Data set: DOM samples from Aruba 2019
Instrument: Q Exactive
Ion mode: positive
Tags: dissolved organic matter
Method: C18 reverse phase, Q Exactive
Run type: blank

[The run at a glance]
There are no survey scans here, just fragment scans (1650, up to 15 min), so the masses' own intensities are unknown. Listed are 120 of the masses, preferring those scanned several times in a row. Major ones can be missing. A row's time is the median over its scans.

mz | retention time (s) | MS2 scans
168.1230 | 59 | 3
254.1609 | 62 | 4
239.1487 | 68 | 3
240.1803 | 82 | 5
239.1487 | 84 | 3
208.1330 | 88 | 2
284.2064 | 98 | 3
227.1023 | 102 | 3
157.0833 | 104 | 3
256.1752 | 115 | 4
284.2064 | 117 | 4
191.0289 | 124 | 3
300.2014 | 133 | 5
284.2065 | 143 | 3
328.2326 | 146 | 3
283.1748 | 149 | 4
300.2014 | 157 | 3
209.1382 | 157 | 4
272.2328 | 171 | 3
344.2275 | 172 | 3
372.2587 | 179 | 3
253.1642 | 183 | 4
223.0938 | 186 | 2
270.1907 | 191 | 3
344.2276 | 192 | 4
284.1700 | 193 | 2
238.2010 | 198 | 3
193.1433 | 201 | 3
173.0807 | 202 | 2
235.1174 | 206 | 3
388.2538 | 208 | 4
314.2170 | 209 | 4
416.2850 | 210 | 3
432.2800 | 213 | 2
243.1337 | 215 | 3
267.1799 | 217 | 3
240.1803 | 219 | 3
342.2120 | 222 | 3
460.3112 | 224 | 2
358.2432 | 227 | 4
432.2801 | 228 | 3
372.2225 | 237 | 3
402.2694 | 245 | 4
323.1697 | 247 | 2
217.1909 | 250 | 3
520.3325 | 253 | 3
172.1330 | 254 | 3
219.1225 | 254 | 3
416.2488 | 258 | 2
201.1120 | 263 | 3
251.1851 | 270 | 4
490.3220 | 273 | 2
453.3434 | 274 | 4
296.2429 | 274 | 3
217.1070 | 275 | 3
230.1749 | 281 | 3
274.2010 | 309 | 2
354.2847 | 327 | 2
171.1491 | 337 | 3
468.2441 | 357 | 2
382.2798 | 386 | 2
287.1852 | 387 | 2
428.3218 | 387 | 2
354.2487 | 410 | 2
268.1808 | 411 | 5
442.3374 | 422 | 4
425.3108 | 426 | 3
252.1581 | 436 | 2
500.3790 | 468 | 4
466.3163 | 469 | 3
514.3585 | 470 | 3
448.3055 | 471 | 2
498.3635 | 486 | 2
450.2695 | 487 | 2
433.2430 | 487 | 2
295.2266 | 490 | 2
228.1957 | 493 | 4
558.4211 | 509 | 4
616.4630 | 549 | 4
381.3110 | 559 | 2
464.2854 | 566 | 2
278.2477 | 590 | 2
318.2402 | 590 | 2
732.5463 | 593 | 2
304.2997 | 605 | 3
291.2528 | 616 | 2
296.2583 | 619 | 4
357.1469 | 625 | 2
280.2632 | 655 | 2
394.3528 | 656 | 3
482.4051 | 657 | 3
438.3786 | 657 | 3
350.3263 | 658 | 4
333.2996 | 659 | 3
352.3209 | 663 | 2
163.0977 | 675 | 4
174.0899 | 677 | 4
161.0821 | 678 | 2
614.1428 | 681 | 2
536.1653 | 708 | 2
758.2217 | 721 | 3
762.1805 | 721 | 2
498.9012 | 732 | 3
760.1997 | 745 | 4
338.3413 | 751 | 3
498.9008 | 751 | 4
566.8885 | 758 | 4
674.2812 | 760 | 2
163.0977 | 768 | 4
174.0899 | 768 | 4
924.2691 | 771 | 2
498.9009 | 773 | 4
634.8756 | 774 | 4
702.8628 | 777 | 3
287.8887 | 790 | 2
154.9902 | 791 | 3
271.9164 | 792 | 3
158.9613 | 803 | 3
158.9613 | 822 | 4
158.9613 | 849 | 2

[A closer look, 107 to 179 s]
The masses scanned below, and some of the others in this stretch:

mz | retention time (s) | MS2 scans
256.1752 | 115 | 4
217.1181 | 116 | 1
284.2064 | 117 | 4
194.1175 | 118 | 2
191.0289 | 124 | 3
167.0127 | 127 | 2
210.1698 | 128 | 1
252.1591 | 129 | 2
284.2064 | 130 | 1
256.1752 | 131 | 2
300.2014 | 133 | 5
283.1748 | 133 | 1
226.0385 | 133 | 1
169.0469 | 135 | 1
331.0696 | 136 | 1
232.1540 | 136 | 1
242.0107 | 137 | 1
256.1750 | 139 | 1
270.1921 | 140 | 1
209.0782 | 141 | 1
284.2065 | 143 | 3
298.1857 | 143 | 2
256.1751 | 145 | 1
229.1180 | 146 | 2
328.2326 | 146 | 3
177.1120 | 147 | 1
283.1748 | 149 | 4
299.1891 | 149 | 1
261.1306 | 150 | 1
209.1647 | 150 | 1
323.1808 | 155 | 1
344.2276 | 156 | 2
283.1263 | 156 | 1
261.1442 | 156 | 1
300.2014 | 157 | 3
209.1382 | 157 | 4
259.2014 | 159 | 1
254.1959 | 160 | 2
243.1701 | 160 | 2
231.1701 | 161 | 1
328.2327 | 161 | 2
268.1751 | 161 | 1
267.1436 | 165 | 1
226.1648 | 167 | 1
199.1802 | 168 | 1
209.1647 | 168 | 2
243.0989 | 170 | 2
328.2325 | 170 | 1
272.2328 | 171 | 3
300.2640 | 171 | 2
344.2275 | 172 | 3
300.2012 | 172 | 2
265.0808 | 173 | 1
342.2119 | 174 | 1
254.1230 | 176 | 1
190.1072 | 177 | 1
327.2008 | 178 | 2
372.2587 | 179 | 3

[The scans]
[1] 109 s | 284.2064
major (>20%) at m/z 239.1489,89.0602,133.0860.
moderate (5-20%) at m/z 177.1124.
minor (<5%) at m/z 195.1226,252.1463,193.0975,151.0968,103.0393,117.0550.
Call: Tentatively 3,6,9,12,15-Pentaoxaheptadecan-1-ol, CCOCCOCCOCCOCCOCCO (C12H26O6, [M+NH4]+). Class: Organooxygen compounds.
Structure candidates for C12H26O6 [M+NH4]+, most likely first:
- 3,6,9,12,15-Pentaoxaheptadecan-1-ol, CCOCCOCCOCCOCCOCCO, p=0.54
- none of these, p=0.46
Peaks:
- 89.0602 = C4H9O2+
- 133.0860 = C6H13O3+
- 195.1226 = C8H19O5+ loss of C4H11NO
- 239.1489 = C10H23O6+ loss of C2H7N

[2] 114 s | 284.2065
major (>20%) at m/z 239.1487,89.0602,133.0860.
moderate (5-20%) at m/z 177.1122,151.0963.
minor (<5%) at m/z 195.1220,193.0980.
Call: Tentatively 3,6,9,12,15-Pentaoxaheptadecan-1-ol, CCOCCOCCOCCOCCOCCO (C12H26O6, [M+NH4]+). Class: Organooxygen compounds.
Structure candidates for C12H26O6 [M+NH4]+, most likely first:
- 3,6,9,12,15-Pentaoxaheptadecan-1-ol, CCOCCOCCOCCOCCOCCO, p=0.55
- none of these, p=0.45
Peaks:
- 89.0602 = C4H9O2+
- 133.0860 = C6H13O3+
- 151.0963 = C6H15O4+
- 239.1487 = C10H23O6+ loss of C2H7N

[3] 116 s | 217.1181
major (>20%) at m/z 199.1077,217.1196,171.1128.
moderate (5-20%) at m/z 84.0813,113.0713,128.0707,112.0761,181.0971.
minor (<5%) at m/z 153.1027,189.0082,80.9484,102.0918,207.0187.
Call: Tentatively 1,3-bis(2-hydroxyethyl)-5,5-dimethylimidazolidine-2,4-dione, CC1(C)C(=O)N(CCO)C(=O)N1CCO (C9H16N2O4, [M+H]+).
Structure candidates for C9H16N2O4 [M+H]+, most likely first:
- 1,3-bis(2-hydroxyethyl)-5,5-dimethylimidazolidine-2,4-dione, CC1(C)C(=O)N(CCO)C(=O)N1CCO, p=0.52
- 5-ethyl-1,3-bis(2-hydroxyethyl)imidazolidine-2,4-dione, CCC1C(=O)N(CCO)C(=O)N1CCO, p=0.05
- none of these, p=0.43
Peaks:
- 84.0813 = C5H10N+
- 112.0761 = C6H10NO+
- 113.0713 = C5H9N2O+
- 128.0707 = C6H10NO2+ loss of C3H7NO2
- 153.1027 = C8H13N2O+ loss of CH2O2 + H2O
- 171.1128 = C8H15N2O2+ loss of CH2O2
- 181.0971 = C9H13N2O2+ loss of 2 H2O
- 199.1077 = C9H15N2O3+ loss of H2O
- 217.1196 = C9H17N2O4+ (precursor)

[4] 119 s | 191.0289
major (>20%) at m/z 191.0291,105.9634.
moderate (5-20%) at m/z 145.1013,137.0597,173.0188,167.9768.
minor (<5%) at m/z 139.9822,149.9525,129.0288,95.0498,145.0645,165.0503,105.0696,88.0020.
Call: Neutral losses: H2O to 173.0188. No formula scored well. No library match.

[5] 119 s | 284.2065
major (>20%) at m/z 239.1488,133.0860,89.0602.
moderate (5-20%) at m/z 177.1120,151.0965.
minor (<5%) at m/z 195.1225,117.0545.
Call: Tentatively 3,6,9,12,15-Pentaoxaheptadecan-1-ol, CCOCCOCCOCCOCCOCCO (C12H26O6, [M+NH4]+). Class: Organooxygen compounds.
Structure candidates for C12H26O6 [M+NH4]+, most likely first:
- 3,6,9,12,15-Pentaoxaheptadecan-1-ol, CCOCCOCCOCCOCCOCCO, p=0.55
- none of these, p=0.45
Peaks:
- 89.0602 = C4H9O2+
- 133.0860 = C6H13O3+
- 151.0965 = C6H15O4+
- 239.1488 = C10H23O6+ loss of C2H7N

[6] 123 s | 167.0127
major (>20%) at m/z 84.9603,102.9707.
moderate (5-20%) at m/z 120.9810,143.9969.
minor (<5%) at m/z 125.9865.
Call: Reads as inorganic or metal-containing ion.

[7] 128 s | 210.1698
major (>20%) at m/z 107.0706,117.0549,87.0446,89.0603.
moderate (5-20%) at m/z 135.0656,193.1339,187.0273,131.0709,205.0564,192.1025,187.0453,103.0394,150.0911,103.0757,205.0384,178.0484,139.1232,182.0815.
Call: Best ion formula, uncertain: C9H24NO4+.
Peaks:
- 87.0446 = C4H7O2+
- 89.0603 = C4H9O2+
- 103.0394 = C4H7O3+
- 103.0757 = C5H11O2+
- 107.0706 = C4H11O3+

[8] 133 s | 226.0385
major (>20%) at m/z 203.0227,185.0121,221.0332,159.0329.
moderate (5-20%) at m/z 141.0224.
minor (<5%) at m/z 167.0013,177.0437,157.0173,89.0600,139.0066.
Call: Probably not a sample metabolite as such: calcium adduct ion, CaC8H12NO4+.

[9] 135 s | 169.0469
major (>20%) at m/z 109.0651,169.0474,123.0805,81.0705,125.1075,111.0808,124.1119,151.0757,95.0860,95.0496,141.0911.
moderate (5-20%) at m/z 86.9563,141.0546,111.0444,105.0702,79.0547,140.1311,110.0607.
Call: Best ion formula, uncertain: C6H10NaO4+. The call may need more than this one scan. Much of the strong signal is not assigned to this ion.

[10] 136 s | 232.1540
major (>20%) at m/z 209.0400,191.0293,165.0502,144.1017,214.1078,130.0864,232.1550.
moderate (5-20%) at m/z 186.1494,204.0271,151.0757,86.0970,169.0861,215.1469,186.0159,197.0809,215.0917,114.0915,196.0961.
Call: Best ion formula, uncertain: C11H22NO4+. This ion alone may not settle the call. Much of the strong signal is not assigned to this ion.

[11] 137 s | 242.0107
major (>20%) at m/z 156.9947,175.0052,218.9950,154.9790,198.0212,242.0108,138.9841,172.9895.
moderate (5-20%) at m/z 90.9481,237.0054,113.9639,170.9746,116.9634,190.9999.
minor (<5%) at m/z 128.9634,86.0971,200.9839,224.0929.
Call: Probably not a sample metabolite as such: iron adduct ion, FeC8H12NO4+.

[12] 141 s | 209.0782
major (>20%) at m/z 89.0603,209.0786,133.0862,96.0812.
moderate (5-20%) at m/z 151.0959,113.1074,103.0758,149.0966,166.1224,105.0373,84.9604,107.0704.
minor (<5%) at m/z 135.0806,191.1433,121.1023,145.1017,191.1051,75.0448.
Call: Composition C9H14NaO4+; not identified further. This ion alone may not settle the call.
Peaks:
- 89.0603 = C4H9O2+
- 103.0758 = C5H11O2+
- 107.0704 = C4H11O3+
- 133.0862 = C6H13O3+ loss of C3HNaO
- 209.0786 = C9H14NaO4+ (precursor)

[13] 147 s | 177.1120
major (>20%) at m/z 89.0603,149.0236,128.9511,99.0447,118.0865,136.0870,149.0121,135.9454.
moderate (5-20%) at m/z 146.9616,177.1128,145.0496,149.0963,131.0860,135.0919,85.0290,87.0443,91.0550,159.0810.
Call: Composition C8H17O4+; not identified further. Much of the strong signal is not assigned to this ion.

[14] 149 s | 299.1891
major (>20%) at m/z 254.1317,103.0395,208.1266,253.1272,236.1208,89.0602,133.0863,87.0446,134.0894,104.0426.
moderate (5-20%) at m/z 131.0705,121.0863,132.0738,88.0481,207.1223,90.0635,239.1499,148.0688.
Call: Composition C12H28NO7+; not identified further. The selected precursor is its M+1 isotope peak.

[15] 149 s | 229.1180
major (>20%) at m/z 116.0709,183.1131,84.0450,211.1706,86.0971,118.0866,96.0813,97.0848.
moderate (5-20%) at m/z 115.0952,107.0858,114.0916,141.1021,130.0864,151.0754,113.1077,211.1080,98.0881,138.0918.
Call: [M+H]+ of C10H16N2O4; a weak lead is Pyroglutamylvaline, CC(C)C(NC(=O)C1CCC(=O)N1)C(=O)O or something close to it. Class: Carboxylic acids and derivatives.
Structure candidates for C10H16N2O4 [M+H]+, most likely first:
- Pyroglutamylvaline, CC(C)C(NC(=O)C1CCC(=O)N1)C(=O)O, p=0.15
- none of these, p=0.85
Peaks:
- 84.0450 = C4H6NO+
- 86.0971 = C5H12N+
- 96.0813 = C6H10N+
- 107.0858 = C8H11+
- 113.1077 = C6H13N2+
- 114.0916 = C6H12NO+
- 116.0709 = C5H10NO2+
- 118.0866 = C5H12NO2+
- 130.0864 = C6H12NO2+ loss of C4H5NO2
- 138.0918 = C8H12NO+ loss of C2H5NO3
- 141.1021 = C7H13N2O+ loss of C3H4O3
- 151.0754 = C9H11O2+ loss of CH6N2O2
- 183.1131 = C9H15N2O2+ loss of CH2O2
- 211.1080 = C10H15N2O3+ loss of H2O

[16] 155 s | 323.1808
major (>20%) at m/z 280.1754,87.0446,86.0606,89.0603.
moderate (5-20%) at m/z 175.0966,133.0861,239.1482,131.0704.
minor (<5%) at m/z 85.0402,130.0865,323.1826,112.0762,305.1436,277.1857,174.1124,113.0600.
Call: Neutral losses: HNCO to 280.1754. Candidate ion formulas, none certain: C13H27N2O7+ 0.53. If C13H27N2O7+: assigned product ions: 280.1754 C12H26NO6+, 175.0966 C8H15O4+, 133.0861 C6H13O3+, 131.0704 C6H11O3+, 130.0865 C6H12NO2+, 89.0603 C4H9O2+, 87.0446 C4H7O2+, 86.0606 C4H8NO+, 85.0402 C3H5N2O+. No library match.

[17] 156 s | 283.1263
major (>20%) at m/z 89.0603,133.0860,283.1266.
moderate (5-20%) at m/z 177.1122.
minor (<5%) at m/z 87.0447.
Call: [M+Na]+ of C11H20N2O5; a weak lead is gamma-Glutamylleucine, CC(C)CC(NC(=O)CCC(N)C(=O)O)C(=O)O or something close to it. Class: Carboxylic acids and derivatives. This ion alone may not settle the call.
Peaks:
- 89.0603 = C4H9O2+
- 133.0860 = C6H13O3+
- 177.1122 = C8H17O4+
- 283.1266 = C11H20N2NaO5+ (precursor)

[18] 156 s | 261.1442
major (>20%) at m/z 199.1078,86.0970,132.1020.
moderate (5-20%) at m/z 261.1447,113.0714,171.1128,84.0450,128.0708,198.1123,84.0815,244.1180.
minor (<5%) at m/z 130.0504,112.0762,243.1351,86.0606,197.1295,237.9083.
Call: Comes out with scan 17, and the two masses fit one molecule, C11H20N2O5, as [M+Na]+ there and [M+H]+ here. So this ion is probably C11H21N2O5+.
Structure candidates for C11H20N2O5 [M+H]+, most likely first:
- CC1(C)C(=O)N(CCOCCO)C(=O)N1CCO, p=0.36
- CC1(C)C(=O)N(CCO)C(=O)N1CCOCCO, p=0.22
- none of these, p=0.42
Peaks:
- 84.0450 = C4H6NO+
- 84.0815 = C5H10N+
- 86.0970 = C5H12N+
- 113.0714 = C5H9N2O+
- 128.0708 = C6H10NO2+
- 130.0504 = C5H8NO3+
- 132.1020 = C6H14NO2+
- 171.1128 = C8H15N2O2+ loss of C3H6O3
- 198.1123 = C10H16NO3+ loss of CH5NO2
- 199.1078 = C9H15N2O3+ loss of C2H6O2
- 244.1180 = C11H18NO5+ loss of NH3
- 261.1447 = C11H21N2O5+ (precursor)

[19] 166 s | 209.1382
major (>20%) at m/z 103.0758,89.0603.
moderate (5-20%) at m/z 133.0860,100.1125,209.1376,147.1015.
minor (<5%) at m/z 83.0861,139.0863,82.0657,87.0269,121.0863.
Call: Composition C9H21O5+; not identified further. Class: Organooxygen compounds.
Peaks:
- 83.0861 = C6H11+
- 89.0603 = C4H9O2+
- 103.0758 = C5H11O2+
- 133.0860 = C6H13O3+ loss of C3H8O2
- 147.1015 = C7H15O3+ loss of C2H6O2
- 209.1376 = C9H21O5+ (precursor)

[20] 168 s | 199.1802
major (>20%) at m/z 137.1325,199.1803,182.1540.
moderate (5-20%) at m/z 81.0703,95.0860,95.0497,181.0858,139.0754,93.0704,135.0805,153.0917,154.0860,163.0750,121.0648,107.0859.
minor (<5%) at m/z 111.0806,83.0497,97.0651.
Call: Composition C11H23N2O+; not identified further.
Peaks:
- 81.0703 = C6H9+
- 83.0497 = C5H7O+
- 93.0704 = C7H9+
- 95.0497 = C6H7O+
- 95.0860 = C7H11+
- 107.0859 = C8H11+
- 111.0806 = C7H11O+ loss of C4H12N2
- 137.1325 = C10H17+ loss of CH6N2O
- 182.1540 = C11H20NO+ loss of NH3
- 199.1803 = C11H23N2O+ (precursor)

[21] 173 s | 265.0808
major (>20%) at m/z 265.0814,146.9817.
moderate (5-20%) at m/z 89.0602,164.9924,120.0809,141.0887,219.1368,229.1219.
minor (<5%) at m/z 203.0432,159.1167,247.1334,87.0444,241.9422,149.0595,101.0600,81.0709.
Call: [M+Na]+ of C8H19O6P, probably 2-(2-butoxyethoxy)ethyl dihydrogen phosphate, CCCCOCCOCCOP(=O)(O)O. Class: Organic phosphoric acids and derivatives.
Structure candidates for C8H19O6P [M+Na]+, most likely first:
- 2-(2-butoxyethoxy)ethyl dihydrogen phosphate, CCCCOCCOCCOP(=O)(O)O, p=0.70
- none of these, p=0.30
Peaks:
- 87.0444 = C4H7O2+
- 89.0602 = C4H9O2+
- 101.0600 = C5H9O2+
- 141.0887 = C6H14NaO2+
- 146.9817 = C2H5NaO4P+
- 164.9924 = C2H7NaO5P+
- 265.0814 = C8H19NaO6P+ (precursor)

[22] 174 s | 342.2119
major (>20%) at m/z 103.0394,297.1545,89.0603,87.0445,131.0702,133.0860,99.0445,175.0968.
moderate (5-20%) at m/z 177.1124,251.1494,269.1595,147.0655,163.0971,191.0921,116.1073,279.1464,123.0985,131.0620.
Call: Composition C14H32NO8+; not identified further.
Peaks:
- 87.0445 = C4H7O2+
- 89.0603 = C4H9O2+
- 99.0445 = C5H7O2+
- 103.0394 = C4H7O3+
- 131.0702 = C6H11O3+
- 133.0860 = C6H13O3+
- 147.0655 = C6H11O4+
- 163.0971 = C7H15O4+
- 175.0968 = C8H15O4+
- 177.1124 = C8H17O4+
- 251.1494 = C11H23O6+ loss of C3H9NO2
- 269.1595 = C11H25O7+ loss of C3H7NO
- 297.1545 = C12H25O8+ loss of C2H7N

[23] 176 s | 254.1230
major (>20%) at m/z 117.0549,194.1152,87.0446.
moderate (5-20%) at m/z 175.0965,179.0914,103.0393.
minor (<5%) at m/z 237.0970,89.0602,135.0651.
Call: Likely formula C9H16O7 ([M+NH4]+, ion C9H20NO7+). Class: Carboxylic acids and derivatives.
Peaks:
- 87.0446 = C4H7O2+
- 103.0393 = C4H7O3+
- 117.0549 = C5H9O3+
- 175.0965 = C8H15O4+ loss of CH5NO3
- 179.0914 = C7H15O5+ loss of C2H5NO2
- 237.0970 = C9H17O7+ loss of NH3

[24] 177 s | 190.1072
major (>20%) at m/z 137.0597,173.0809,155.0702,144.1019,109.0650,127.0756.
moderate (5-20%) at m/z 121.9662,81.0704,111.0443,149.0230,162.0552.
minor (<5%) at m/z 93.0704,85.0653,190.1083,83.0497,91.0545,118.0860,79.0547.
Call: Composition C8H16NO4+; not identified further.
Peaks:
- 81.0704 = C6H9+
- 93.0704 = C7H9+
- 109.0650 = C7H9O+
- 111.0443 = C6H7O2+
- 127.0756 = C7H11O2+ loss of CH5NO2
- 137.0597 = C8H9O2+ loss of 2 H2O + NH3
- 155.0702 = C8H11O3+ loss of H2O + NH3
- 173.0809 = C8H13O4+ loss of NH3
- 190.1083 = C8H16NO4+ (precursor)

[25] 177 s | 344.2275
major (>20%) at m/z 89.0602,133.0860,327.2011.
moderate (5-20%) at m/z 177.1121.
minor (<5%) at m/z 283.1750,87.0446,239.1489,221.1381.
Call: Best structure, with high confidence: heptaethylene glycol, OCCOCCOCCOCCOCCOCCOCCO (C14H30O8, [M+NH4]+). Class: Organooxygen compounds.
Structure candidates for C14H30O8 [M+NH4]+, most likely first:
- heptaethylene glycol, OCCOCCOCCOCCOCCOCCOCCO, p=0.96
- none of these, p=0.04
Peaks:
- 89.0602 = C4H9O2+
- 133.0860 = C6H13O3+
- 177.1121 = C8H17O4+
- 327.2011 = C14H31O8+ loss of NH3

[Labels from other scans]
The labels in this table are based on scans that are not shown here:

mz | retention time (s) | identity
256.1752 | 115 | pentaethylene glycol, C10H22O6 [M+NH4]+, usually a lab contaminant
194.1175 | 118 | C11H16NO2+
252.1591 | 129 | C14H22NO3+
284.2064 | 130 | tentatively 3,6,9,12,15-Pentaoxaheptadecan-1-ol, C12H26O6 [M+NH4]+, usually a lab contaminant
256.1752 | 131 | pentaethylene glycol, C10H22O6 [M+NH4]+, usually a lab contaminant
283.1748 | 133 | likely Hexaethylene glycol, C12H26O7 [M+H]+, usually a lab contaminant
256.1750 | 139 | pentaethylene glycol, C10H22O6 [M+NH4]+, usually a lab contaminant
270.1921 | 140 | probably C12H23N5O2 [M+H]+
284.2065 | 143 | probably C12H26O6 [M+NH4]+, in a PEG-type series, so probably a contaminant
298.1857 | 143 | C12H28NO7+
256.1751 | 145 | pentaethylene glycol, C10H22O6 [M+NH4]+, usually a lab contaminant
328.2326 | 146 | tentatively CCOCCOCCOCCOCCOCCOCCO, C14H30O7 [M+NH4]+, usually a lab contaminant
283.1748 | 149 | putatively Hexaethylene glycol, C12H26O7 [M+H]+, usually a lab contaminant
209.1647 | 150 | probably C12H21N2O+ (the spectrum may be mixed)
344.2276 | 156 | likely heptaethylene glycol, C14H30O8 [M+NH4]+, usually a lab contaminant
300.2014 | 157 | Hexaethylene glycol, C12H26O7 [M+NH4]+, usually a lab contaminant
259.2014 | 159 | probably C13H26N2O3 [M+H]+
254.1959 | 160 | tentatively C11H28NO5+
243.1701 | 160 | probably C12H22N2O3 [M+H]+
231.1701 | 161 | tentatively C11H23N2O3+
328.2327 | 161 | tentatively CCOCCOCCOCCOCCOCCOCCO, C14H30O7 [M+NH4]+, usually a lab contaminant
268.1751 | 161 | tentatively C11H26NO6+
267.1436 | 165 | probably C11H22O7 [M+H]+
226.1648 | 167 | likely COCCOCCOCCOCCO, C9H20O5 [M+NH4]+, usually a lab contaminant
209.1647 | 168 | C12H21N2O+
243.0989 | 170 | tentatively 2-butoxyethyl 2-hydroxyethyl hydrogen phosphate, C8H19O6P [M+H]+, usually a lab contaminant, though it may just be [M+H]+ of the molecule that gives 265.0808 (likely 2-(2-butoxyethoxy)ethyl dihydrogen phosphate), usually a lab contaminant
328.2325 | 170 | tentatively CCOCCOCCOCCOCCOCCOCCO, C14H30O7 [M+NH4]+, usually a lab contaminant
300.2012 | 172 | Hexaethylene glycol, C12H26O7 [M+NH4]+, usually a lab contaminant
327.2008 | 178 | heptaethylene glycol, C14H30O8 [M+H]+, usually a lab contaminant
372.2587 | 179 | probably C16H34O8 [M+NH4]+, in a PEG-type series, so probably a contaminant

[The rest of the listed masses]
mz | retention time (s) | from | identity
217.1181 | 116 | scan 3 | tentatively 1,3-bis(2-hydroxyethyl)-5,5-dimethylimidazolidine-2,4-dione, C9H16N2O4 [M+H]+, usually a lab contaminant
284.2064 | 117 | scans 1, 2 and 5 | tentatively 3,6,9,12,15-Pentaoxaheptadecan-1-ol, C12H26O6 [M+NH4]+, usually a lab contaminant
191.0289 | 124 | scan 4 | not assigned
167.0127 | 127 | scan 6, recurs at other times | probably an inorganic or metal-containing ion (perhaps background, or a peak's tail)
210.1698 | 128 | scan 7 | tentatively C9H24NO4+
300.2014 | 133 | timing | probably [M+NH4]+ of the molecule that gives 283.1748 (likely Hexaethylene glycol), usually a lab contaminant
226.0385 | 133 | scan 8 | probably a calcium adduct ion
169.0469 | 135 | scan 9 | tentatively C6H10NaO4+ (the spectrum may be mixed)
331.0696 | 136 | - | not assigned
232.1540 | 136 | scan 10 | tentatively C11H22NO4+ (the spectrum may be mixed)
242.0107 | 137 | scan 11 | probably an iron adduct ion
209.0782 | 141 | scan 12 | probably C9H14NaO4+
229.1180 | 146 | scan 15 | tentatively Pyroglutamylvaline or an isomer, C10H16N2O4 [M+H]+
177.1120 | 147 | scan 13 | probably C8H17O4+ (the spectrum may be mixed)
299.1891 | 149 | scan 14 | perhaps an isotope peak of C12H28NO7+
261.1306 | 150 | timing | probably [M+Na]+ of the molecule that gives 256.1751 (pentaethylene glycol), usually a lab contaminant
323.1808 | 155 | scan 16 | not assigned
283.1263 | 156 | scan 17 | tentatively gamma-Glutamylleucine or an isomer, C11H20N2O5 [M+Na]+
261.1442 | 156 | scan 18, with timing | probably [M+H]+ of the molecule that gives 283.1263 (tentatively gamma-Glutamylleucine or an isomer)
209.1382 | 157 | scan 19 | C9H21O5+
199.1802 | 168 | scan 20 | C11H23N2O+
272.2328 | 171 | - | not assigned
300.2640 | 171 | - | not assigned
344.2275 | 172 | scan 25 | heptaethylene glycol, C14H30O8 [M+NH4]+, usually a lab contaminant
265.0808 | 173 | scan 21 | likely 2-(2-butoxyethoxy)ethyl dihydrogen phosphate, C8H19O6P [M+Na]+, usually a lab contaminant
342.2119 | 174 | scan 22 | C14H32NO8+
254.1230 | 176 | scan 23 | probably C9H16O7 [M+NH4]+
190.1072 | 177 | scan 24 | C8H16NO4+

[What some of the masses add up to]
- At 133 s, 2 masses probably come from one molecule, likely Hexaethylene glycol (C12H26O7), usually a lab contaminant: 283.1748 [M+H]+ and 300.2014 [M+NH4]+.
- At 145 s, 2 masses probably come from one molecule, pentaethylene glycol (C10H22O6), usually a lab contaminant: 256.1751 [M+NH4]+ and 261.1306 [M+Na]+.
- At 156 s, 2 masses probably come from one molecule, tentatively gamma-Glutamylleucine or an isomer (C11H20N2O5): 283.1263 [M+Na]+ and 261.1442 [M+H]+.